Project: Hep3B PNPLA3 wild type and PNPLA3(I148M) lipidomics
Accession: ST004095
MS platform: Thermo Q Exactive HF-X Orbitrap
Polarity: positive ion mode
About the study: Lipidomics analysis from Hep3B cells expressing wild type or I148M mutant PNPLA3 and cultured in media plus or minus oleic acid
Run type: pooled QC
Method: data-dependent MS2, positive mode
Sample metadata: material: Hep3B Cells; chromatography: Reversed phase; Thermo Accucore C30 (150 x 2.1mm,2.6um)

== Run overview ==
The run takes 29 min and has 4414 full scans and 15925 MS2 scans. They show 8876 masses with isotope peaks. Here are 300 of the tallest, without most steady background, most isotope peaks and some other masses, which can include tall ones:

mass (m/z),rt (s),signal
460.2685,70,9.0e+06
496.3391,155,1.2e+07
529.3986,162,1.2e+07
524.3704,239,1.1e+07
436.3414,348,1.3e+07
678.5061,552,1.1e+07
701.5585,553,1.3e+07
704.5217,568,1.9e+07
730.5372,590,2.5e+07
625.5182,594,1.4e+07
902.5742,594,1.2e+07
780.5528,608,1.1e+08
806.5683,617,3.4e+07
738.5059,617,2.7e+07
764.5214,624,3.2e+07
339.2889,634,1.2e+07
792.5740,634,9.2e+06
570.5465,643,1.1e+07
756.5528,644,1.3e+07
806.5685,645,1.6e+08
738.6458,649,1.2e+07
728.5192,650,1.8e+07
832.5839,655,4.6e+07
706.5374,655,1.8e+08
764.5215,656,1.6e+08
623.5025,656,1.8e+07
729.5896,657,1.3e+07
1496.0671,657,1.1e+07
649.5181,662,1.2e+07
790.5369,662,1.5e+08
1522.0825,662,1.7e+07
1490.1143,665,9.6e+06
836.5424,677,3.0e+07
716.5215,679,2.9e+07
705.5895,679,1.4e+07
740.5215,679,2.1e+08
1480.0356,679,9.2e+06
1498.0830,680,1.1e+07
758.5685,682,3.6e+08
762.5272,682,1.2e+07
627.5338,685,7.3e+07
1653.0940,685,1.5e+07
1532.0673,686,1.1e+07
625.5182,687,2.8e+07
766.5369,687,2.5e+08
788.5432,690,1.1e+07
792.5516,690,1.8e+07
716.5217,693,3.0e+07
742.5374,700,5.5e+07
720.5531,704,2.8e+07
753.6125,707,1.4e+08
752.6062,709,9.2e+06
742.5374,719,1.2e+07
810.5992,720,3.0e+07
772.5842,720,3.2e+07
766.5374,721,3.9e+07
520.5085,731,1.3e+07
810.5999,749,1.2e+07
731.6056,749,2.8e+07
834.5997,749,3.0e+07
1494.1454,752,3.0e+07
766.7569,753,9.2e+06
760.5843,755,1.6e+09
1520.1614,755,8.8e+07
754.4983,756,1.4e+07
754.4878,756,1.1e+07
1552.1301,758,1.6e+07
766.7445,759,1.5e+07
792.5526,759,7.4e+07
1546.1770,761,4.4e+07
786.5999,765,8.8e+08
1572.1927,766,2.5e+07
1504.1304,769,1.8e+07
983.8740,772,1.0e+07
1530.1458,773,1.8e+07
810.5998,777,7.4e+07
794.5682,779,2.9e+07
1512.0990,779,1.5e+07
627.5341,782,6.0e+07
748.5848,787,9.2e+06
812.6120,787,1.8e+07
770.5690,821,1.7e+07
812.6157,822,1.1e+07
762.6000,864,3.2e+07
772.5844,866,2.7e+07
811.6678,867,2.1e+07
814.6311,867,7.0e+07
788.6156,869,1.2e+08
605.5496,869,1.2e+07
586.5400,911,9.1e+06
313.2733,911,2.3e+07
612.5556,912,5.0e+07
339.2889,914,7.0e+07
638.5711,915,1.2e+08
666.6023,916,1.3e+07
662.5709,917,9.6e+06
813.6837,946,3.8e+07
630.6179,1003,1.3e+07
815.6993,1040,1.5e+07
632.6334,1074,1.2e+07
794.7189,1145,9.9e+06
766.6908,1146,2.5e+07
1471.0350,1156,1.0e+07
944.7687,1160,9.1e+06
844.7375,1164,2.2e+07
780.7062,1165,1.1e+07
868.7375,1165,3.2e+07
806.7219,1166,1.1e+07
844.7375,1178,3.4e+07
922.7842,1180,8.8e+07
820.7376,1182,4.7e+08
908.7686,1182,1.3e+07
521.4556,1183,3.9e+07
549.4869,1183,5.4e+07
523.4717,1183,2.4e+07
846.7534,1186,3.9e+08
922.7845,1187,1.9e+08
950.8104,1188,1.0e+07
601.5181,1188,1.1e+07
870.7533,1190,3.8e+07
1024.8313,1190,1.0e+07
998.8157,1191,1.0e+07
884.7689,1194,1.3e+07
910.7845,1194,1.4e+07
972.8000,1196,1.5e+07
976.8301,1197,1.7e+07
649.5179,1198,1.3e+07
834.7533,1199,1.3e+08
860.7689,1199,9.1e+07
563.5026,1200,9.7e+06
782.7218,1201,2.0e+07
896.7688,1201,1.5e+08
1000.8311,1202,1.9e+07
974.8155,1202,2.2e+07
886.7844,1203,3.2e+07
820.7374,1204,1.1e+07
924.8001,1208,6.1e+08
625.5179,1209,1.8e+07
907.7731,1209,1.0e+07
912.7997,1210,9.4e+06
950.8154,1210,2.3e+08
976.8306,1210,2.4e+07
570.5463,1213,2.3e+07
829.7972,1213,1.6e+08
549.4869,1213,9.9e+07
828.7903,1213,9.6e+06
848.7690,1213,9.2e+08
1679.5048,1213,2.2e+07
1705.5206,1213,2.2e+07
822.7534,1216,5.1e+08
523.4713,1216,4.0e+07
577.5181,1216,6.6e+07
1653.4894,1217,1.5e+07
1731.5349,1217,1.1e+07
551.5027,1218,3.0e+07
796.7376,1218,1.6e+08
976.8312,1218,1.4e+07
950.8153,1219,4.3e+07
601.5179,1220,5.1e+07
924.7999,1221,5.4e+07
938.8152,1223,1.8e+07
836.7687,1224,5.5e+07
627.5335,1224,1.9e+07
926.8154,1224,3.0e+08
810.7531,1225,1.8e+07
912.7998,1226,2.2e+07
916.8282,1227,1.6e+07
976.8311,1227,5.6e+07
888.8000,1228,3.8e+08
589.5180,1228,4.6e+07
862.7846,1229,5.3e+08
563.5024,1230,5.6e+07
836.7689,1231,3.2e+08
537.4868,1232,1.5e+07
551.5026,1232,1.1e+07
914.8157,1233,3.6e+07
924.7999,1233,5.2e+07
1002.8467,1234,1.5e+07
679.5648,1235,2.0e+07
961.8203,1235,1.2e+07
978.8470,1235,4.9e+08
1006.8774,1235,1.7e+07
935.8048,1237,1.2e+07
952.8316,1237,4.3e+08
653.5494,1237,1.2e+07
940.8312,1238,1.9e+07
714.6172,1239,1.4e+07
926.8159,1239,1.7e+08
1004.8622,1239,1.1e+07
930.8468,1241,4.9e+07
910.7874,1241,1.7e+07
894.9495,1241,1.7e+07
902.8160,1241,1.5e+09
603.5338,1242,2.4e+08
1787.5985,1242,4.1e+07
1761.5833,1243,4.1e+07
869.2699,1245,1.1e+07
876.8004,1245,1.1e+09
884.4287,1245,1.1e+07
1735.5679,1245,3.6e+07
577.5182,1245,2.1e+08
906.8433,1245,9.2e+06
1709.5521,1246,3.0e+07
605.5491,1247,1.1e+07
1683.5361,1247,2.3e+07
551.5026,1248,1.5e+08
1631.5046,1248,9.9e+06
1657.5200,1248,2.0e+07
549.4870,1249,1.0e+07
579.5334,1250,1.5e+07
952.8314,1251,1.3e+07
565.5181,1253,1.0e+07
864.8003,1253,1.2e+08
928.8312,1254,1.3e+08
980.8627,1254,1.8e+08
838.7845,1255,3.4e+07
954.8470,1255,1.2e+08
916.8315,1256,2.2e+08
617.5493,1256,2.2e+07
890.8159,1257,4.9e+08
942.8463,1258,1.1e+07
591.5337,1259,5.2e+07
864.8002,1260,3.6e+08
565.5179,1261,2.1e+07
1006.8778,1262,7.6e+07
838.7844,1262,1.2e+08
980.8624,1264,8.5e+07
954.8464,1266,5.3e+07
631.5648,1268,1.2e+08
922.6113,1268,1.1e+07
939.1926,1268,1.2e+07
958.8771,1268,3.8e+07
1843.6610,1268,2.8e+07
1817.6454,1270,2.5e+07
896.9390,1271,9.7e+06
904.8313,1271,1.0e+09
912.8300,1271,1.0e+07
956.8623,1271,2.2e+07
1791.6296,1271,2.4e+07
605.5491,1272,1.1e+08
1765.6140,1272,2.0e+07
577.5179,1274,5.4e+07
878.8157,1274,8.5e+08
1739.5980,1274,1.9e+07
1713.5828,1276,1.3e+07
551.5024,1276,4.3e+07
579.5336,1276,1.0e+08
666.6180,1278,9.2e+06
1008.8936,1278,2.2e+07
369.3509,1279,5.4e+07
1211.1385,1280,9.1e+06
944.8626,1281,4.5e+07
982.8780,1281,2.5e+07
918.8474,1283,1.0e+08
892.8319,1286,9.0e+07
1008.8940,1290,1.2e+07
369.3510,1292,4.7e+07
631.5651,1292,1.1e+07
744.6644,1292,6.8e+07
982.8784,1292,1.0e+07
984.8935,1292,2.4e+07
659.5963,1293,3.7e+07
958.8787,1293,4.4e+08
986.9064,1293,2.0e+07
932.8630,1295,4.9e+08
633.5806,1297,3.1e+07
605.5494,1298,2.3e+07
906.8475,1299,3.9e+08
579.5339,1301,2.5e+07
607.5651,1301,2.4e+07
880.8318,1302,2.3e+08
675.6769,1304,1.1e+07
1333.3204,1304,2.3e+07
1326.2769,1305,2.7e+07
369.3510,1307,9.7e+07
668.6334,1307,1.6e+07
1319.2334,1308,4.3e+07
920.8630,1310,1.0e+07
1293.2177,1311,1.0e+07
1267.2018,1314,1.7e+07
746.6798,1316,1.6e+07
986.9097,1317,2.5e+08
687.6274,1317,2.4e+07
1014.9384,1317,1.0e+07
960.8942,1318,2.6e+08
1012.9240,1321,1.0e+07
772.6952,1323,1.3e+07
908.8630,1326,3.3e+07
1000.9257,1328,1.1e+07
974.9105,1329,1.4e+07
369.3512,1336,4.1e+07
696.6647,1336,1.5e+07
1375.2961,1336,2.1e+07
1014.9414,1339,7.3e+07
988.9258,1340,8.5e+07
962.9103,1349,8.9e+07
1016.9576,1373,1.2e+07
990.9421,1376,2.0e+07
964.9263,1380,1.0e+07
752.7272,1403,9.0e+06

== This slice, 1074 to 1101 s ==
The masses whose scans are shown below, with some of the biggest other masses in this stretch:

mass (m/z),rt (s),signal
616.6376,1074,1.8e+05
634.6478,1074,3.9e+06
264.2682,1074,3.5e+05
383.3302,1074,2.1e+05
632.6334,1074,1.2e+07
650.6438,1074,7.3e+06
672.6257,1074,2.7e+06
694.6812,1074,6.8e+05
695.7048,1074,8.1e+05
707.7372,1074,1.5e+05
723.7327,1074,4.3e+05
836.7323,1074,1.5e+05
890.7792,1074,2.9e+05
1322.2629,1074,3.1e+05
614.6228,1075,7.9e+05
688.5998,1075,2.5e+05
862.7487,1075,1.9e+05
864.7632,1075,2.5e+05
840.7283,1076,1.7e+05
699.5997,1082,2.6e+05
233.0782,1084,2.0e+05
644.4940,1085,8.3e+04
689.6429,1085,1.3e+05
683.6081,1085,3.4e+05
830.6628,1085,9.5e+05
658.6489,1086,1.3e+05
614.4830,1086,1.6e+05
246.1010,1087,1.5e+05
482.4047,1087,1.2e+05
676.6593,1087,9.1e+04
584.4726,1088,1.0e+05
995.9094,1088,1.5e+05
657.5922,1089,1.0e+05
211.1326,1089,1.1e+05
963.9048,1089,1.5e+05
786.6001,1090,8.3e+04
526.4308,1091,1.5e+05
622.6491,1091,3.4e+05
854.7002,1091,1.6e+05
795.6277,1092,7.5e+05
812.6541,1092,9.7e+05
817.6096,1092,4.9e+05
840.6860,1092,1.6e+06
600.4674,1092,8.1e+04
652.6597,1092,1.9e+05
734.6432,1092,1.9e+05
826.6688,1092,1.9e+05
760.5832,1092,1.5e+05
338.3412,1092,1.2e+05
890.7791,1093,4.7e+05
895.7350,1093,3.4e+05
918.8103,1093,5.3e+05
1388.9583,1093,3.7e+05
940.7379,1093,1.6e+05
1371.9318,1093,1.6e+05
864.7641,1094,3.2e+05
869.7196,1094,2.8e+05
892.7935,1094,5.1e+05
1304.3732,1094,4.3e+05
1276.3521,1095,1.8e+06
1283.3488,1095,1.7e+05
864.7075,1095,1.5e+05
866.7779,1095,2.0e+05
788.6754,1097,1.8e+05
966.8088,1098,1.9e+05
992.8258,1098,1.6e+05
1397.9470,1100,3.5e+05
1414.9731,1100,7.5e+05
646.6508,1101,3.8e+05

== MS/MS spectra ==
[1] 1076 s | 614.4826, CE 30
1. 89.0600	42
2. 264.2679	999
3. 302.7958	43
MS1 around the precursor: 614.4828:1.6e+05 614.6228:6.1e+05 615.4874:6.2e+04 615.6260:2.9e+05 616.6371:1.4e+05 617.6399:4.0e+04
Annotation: Ion formula probably C31H68NO10+. A better scan would help confirm this. The spectrum may be mixed.

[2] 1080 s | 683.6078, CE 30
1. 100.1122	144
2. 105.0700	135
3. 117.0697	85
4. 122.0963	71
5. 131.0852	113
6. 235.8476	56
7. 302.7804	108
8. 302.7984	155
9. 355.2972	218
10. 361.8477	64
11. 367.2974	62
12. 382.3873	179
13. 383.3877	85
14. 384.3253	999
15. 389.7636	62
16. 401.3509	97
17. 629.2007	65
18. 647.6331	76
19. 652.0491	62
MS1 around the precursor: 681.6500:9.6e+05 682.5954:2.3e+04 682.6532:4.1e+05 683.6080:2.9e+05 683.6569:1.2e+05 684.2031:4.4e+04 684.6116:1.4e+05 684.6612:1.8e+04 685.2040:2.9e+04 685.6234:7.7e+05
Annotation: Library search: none. Formula: undetermined.

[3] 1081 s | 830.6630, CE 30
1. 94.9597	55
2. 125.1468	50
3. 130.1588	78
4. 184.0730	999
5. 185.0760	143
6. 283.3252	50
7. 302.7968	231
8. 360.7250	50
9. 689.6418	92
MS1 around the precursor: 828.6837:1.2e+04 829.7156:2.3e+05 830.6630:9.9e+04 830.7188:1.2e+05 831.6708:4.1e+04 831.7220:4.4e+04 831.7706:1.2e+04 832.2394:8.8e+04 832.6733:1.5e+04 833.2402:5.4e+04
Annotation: Ion formula probably C47H93NO8P+. A better scan would help confirm this. Estimated probability 0.73. The spectrum may be mixed.
Annotated peaks: m/z 184.0730 C5H15NO4P+ | m/z 130.1588 C8H20N+

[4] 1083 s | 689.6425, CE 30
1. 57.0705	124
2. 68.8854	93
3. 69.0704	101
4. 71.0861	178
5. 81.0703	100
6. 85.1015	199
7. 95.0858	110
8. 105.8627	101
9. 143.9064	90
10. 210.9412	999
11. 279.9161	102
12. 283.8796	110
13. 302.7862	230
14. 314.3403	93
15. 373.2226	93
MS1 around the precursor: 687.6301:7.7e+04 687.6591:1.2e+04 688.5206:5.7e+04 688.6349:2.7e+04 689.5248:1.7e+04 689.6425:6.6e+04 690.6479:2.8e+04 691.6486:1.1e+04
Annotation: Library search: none. Formula: undetermined.

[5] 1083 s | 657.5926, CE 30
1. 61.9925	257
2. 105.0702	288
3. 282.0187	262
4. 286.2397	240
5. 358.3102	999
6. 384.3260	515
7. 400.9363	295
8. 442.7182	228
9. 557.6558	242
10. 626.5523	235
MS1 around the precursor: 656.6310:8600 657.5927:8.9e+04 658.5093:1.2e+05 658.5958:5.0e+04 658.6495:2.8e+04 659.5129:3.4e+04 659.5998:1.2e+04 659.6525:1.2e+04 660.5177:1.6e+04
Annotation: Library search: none. Tentative formulas, best first: C42H77N2O3+, score 0.38. Neutral losses: CH5N to 626.5523.

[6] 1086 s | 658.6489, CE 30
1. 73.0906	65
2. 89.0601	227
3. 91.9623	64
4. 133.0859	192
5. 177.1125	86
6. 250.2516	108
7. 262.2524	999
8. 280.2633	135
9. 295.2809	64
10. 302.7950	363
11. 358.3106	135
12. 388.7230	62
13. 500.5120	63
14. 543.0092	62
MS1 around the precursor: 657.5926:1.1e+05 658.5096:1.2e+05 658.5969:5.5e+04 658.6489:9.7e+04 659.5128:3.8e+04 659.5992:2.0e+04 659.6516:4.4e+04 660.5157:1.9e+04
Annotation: Ion formula probably C44H84NO2+. The spectrum may be mixed.

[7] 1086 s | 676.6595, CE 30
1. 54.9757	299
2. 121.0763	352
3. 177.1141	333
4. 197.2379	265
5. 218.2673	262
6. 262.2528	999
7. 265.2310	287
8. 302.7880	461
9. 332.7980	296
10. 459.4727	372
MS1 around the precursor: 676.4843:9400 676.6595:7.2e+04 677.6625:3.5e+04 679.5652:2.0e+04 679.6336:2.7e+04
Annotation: Ion formula probably C44H86NO3+. Another ion of the same compound would help confirm this. Much of the strong signal is not assigned to this ion.

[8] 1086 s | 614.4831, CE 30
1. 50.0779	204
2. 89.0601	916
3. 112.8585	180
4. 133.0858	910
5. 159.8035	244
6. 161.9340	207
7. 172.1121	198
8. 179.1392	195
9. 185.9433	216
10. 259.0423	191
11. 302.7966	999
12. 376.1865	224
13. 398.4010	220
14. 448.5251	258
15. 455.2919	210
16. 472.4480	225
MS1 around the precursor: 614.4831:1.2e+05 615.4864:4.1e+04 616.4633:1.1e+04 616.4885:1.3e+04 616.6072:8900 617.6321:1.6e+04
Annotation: C31H68NO10+; most likely C31H64O10 as [M+NH4]+. No structure assigned.

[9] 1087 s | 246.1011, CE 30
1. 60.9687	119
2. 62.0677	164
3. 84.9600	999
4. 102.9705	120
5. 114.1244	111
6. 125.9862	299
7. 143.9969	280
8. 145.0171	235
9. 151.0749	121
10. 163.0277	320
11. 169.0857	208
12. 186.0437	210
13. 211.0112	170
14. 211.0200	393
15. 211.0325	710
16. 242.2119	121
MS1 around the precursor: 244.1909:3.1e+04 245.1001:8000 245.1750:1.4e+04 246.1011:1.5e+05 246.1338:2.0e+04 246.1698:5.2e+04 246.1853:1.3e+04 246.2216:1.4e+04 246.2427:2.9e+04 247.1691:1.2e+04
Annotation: Reads as calcium adduct ion (CaC9H20NO4+). A better scan would help confirm this. Estimated probability 0.84.

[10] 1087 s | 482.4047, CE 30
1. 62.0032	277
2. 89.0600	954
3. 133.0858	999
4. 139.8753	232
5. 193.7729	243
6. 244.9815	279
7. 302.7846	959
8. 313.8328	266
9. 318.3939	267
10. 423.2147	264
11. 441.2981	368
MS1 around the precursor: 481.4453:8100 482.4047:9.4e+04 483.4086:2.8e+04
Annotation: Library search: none. Formula: undetermined.

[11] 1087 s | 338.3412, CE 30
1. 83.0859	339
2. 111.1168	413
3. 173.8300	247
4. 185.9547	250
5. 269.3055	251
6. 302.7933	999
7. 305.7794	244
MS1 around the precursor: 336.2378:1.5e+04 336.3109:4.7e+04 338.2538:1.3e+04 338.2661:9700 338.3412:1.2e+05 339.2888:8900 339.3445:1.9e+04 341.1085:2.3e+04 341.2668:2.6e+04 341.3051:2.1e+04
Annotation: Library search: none. Formula: undetermined.

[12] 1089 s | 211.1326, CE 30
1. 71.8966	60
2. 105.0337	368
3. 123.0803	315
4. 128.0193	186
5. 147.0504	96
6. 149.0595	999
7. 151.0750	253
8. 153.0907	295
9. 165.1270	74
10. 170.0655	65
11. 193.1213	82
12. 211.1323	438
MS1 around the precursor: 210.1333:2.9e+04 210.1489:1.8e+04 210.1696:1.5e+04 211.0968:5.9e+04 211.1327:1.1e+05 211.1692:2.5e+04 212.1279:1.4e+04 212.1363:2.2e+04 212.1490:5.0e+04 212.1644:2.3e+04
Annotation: C12H19O3+; most likely C12H18O3 as [M+H]+. No structure assigned. Estimated probability 0.89.
Annotated peaks: m/z 211.1323 precursor | m/z 165.1270 C11H17O+ (loss of CH2O2) | m/z 153.0907 C9H13O2+ (loss of C3H6O) | m/z 151.0750 C9H11O2+ (loss of C3H8O) | m/z 149.0595 C9H9O2+ | m/z 123.0803 C8H11O+ (loss of C4H8O2) | m/z 105.0337 C7H5O+

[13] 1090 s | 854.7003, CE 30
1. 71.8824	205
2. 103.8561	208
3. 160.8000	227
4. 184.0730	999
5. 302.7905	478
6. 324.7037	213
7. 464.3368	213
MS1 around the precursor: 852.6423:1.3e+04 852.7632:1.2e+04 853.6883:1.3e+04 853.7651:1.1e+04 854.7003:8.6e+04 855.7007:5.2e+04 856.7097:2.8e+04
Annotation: [M+H]+ of PC O-42:3, C50H96NO7P (rule-based lipid annotation).
Annotated peaks: m/z 184.0730 C5H15NO4P+

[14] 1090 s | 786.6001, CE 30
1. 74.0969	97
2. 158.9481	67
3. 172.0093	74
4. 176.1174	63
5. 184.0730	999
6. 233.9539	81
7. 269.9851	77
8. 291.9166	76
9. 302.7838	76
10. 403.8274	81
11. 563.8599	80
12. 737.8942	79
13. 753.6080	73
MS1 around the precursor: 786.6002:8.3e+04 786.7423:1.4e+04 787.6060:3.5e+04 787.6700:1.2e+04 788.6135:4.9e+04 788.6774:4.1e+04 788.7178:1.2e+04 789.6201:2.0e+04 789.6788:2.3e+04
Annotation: PC 36:2, C44H84NO8P, [M+H]+; phosphatidylcholine by its class-specific fragments.
Annotated peaks: m/z 184.0730 C5H15NO4P+ | m/z 158.9481 C4O5P+ | m/z 74.0969 C4H12N+

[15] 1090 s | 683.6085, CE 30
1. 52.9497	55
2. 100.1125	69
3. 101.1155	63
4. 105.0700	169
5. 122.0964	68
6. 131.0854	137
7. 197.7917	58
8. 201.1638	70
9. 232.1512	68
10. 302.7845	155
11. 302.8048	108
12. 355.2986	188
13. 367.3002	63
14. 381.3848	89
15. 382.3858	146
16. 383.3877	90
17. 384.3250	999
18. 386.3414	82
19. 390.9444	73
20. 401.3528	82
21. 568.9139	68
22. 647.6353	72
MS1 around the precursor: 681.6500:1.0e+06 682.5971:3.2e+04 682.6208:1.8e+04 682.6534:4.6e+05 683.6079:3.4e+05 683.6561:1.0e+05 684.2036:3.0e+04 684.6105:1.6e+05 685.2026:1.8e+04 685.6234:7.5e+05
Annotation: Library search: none. Formula: undetermined.

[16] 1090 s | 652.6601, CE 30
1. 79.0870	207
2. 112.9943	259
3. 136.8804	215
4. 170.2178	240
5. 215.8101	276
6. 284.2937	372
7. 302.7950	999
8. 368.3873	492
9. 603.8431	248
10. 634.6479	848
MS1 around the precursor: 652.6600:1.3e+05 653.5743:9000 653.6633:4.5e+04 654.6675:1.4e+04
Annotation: Ion formula probably C42H86NO3+. Much of the strong signal is not assigned to this ion.

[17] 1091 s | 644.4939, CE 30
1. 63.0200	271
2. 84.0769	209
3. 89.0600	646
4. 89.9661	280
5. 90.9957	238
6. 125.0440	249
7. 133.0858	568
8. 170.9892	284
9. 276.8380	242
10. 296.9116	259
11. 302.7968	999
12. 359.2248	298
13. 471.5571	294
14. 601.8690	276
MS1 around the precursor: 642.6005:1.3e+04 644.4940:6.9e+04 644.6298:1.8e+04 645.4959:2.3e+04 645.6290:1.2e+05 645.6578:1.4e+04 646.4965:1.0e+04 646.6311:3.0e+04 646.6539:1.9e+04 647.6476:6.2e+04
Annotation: Ion formula probably C32H70NO11+. Much of the strong signal is not assigned to this ion.

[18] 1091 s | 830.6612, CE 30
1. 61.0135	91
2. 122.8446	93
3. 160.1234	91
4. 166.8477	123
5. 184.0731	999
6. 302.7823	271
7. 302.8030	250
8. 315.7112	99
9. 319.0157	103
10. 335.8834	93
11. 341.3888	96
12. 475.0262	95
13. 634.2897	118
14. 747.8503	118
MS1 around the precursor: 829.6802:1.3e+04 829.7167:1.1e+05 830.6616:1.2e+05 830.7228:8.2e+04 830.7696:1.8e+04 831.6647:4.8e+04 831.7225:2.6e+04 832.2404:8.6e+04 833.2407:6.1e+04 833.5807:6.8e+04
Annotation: phosphatidylcholine; PC 39:1; C47H92NO8P; [M+H]+.
Annotated peaks: m/z 184.0731 C5H15NO4P+

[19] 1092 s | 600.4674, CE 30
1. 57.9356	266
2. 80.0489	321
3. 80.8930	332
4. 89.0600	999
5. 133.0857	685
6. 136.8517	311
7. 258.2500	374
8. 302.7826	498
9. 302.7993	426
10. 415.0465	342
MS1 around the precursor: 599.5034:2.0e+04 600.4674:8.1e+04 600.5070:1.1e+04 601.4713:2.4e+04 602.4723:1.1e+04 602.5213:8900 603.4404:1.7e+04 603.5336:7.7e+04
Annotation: Ion formula probably C30H66NO10+. Much of the strong signal is not assigned to this ion.

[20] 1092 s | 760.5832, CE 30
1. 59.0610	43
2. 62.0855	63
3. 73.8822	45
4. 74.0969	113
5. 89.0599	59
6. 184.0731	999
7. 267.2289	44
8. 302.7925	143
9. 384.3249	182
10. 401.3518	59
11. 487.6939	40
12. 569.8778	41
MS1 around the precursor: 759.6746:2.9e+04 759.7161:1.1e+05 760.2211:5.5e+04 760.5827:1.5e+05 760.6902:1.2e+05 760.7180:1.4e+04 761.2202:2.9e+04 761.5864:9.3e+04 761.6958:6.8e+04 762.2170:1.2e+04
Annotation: C42H83NO8P+; most likely C42H82NO8P as [M+H]+. No structure assigned. Estimated probability 0.75. Class: Glycerophospholipids. The spectrum may be mixed.
Annotated peaks: m/z 184.0731 C5H15NO4P+ | m/z 74.0969 C4H12N+

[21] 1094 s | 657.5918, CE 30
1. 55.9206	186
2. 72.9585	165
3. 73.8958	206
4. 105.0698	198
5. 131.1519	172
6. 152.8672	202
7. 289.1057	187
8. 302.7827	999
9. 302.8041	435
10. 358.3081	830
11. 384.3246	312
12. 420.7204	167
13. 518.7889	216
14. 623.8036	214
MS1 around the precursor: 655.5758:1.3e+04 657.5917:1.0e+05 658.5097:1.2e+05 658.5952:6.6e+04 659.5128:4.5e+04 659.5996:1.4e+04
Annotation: Likely inorganic or metal-containing ion. Estimated probability 0.65.

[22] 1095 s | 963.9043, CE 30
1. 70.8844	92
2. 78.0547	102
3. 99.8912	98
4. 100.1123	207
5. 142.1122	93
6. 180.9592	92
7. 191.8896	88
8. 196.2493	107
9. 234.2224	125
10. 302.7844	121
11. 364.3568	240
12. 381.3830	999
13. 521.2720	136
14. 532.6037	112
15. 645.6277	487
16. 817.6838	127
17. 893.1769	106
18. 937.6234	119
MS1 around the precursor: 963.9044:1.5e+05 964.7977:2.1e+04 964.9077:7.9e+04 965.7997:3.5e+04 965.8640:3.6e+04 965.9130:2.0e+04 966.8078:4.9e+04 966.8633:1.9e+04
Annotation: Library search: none. Formula: undetermined.

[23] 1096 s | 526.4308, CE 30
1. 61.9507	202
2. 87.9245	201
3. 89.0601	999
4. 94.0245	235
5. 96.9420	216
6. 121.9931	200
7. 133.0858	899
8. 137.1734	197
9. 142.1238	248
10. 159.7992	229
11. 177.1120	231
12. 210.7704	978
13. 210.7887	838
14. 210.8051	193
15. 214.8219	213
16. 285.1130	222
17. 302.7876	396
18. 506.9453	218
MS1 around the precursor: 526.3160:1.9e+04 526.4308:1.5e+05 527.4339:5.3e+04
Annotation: Ion formula probably C27H60NO8+. The call may need more than this one scan. Much of the strong signal is not assigned to this ion.

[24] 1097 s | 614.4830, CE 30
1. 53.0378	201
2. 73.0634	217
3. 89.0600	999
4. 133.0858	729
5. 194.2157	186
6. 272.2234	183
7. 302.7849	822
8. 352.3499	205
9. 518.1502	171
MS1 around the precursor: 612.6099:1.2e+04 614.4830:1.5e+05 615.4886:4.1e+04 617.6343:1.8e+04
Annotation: Ion formula probably C31H68NO10+. Estimated probability 0.69.
Structure candidates for C31H64O10 [M+NH4]+, most likely first: CCCCCCCCCCCCCOCCOCCOCCOCCOCCOCCOCCOCCOCCO: 0.16 | CCCCCCCOCCOCCOCCOCCOCCOCCOCCOCCOCCOCCCCCC: 0.03 | none of these: 0.81
Annotated peaks: m/z 272.2234 C15H30NO3+ | m/z 133.0858 C6H13O3+ | m/z 89.0600 C4H9O2+ | m/z 53.0378 C4H5+

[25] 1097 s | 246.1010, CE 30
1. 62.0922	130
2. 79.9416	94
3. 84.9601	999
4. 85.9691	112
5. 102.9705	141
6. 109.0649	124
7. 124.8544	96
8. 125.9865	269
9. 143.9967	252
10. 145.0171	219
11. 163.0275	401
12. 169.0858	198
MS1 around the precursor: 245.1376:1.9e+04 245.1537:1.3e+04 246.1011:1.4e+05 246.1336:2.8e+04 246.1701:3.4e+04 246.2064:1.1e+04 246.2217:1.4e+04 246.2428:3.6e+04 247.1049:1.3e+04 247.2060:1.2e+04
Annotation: Reads as calcium adduct ion (CaC9H20NO4+). Estimated probability 0.85.

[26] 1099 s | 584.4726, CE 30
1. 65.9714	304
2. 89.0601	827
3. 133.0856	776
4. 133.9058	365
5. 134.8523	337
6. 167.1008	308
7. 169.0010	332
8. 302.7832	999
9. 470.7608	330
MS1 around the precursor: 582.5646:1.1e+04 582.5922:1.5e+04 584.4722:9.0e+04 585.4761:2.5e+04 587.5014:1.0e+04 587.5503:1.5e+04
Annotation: Ion formula probably C30H66NO9+. Much of the strong signal is not assigned to this ion.

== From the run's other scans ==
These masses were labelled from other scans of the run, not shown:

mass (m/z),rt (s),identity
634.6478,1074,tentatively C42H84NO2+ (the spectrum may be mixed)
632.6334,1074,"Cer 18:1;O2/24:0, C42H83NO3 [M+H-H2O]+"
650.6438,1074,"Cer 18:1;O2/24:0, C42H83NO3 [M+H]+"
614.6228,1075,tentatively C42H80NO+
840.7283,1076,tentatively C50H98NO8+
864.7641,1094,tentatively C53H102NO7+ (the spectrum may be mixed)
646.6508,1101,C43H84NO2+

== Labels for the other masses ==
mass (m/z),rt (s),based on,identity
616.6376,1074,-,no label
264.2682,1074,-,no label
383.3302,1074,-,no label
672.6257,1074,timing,probably [M+Na]+ of the molecule that gives 650.6438 (Cer 18:1;O2/24:0)
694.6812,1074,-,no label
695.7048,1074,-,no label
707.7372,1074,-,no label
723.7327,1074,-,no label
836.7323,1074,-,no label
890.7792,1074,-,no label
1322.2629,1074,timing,probably [2M+Na]+ of the molecule that gives 650.6438 (Cer 18:1;O2/24:0)
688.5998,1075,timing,probably [M+K]+ of the molecule that gives 650.6438 (Cer 18:1;O2/24:0)
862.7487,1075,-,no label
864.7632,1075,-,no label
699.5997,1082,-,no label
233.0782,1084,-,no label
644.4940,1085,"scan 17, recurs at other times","tentatively C32H70NO11+ (the spectrum may be mixed) (perhaps background, or a peak's tail)"
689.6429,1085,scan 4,no label
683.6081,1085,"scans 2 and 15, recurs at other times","no label (perhaps background, or a peak's tail)"
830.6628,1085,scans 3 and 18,"PC 39:1, C47H92NO8P [M+H]+"
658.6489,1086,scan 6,tentatively C44H84NO2+ (the spectrum may be mixed)
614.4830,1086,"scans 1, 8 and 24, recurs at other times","probably C31H64O10 [M+NH4]+ (perhaps background, or a peak's tail)"
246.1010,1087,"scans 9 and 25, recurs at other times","probably a calcium adduct ion (perhaps background, or a peak's tail)"
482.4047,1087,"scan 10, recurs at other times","no label (perhaps background, or a peak's tail)"
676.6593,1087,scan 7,tentatively C44H86NO3+ (the spectrum may be mixed)
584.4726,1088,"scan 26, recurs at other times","tentatively C30H66NO9+ (the spectrum may be mixed) (perhaps background, or a peak's tail)"
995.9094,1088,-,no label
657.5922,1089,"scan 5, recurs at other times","no label (perhaps background, or a peak's tail)"
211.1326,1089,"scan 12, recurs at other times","probably C12H18O3 [M+H]+ (perhaps background, or a peak's tail)"
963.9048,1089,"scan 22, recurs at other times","no label (perhaps background, or a peak's tail)"
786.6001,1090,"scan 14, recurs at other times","PC 36:2, C44H84NO8P [M+H]+ (perhaps background, or a peak's tail)"
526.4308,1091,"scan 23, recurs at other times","tentatively C27H60NO8+ (the spectrum may be mixed) (perhaps background, or a peak's tail)"
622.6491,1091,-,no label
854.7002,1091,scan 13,"PC O-42:3, C50H96NO7P [M+H]+"
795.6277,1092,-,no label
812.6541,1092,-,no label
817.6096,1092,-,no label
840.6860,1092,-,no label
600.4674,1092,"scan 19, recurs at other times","tentatively C30H66NO10+ (the spectrum may be mixed) (perhaps background, or a peak's tail)"
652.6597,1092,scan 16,tentatively C42H86NO3+ (the spectrum may be mixed)
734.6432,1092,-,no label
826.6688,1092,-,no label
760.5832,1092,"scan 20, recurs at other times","probably C42H82NO8P [M+H]+ (the spectrum may be mixed) (perhaps background, or a peak's tail)"
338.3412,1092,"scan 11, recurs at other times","no label (perhaps background, or a peak's tail)"
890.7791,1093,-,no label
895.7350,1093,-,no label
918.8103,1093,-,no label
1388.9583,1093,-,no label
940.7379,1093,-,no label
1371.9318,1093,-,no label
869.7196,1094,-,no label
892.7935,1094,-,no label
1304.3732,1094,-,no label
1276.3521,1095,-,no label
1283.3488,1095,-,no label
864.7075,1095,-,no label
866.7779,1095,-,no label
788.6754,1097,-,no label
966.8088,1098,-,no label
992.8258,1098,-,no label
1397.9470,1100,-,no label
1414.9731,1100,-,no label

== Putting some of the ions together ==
- At 1074 s, 4 masses probably come from one molecule, Cer 18:1;O2/24:0 (C42H83NO3): 650.6438 [M+H]+, 672.6257 [M+Na]+, 688.5998 [M+K]+ and 1322.2629 [2M+Na]+.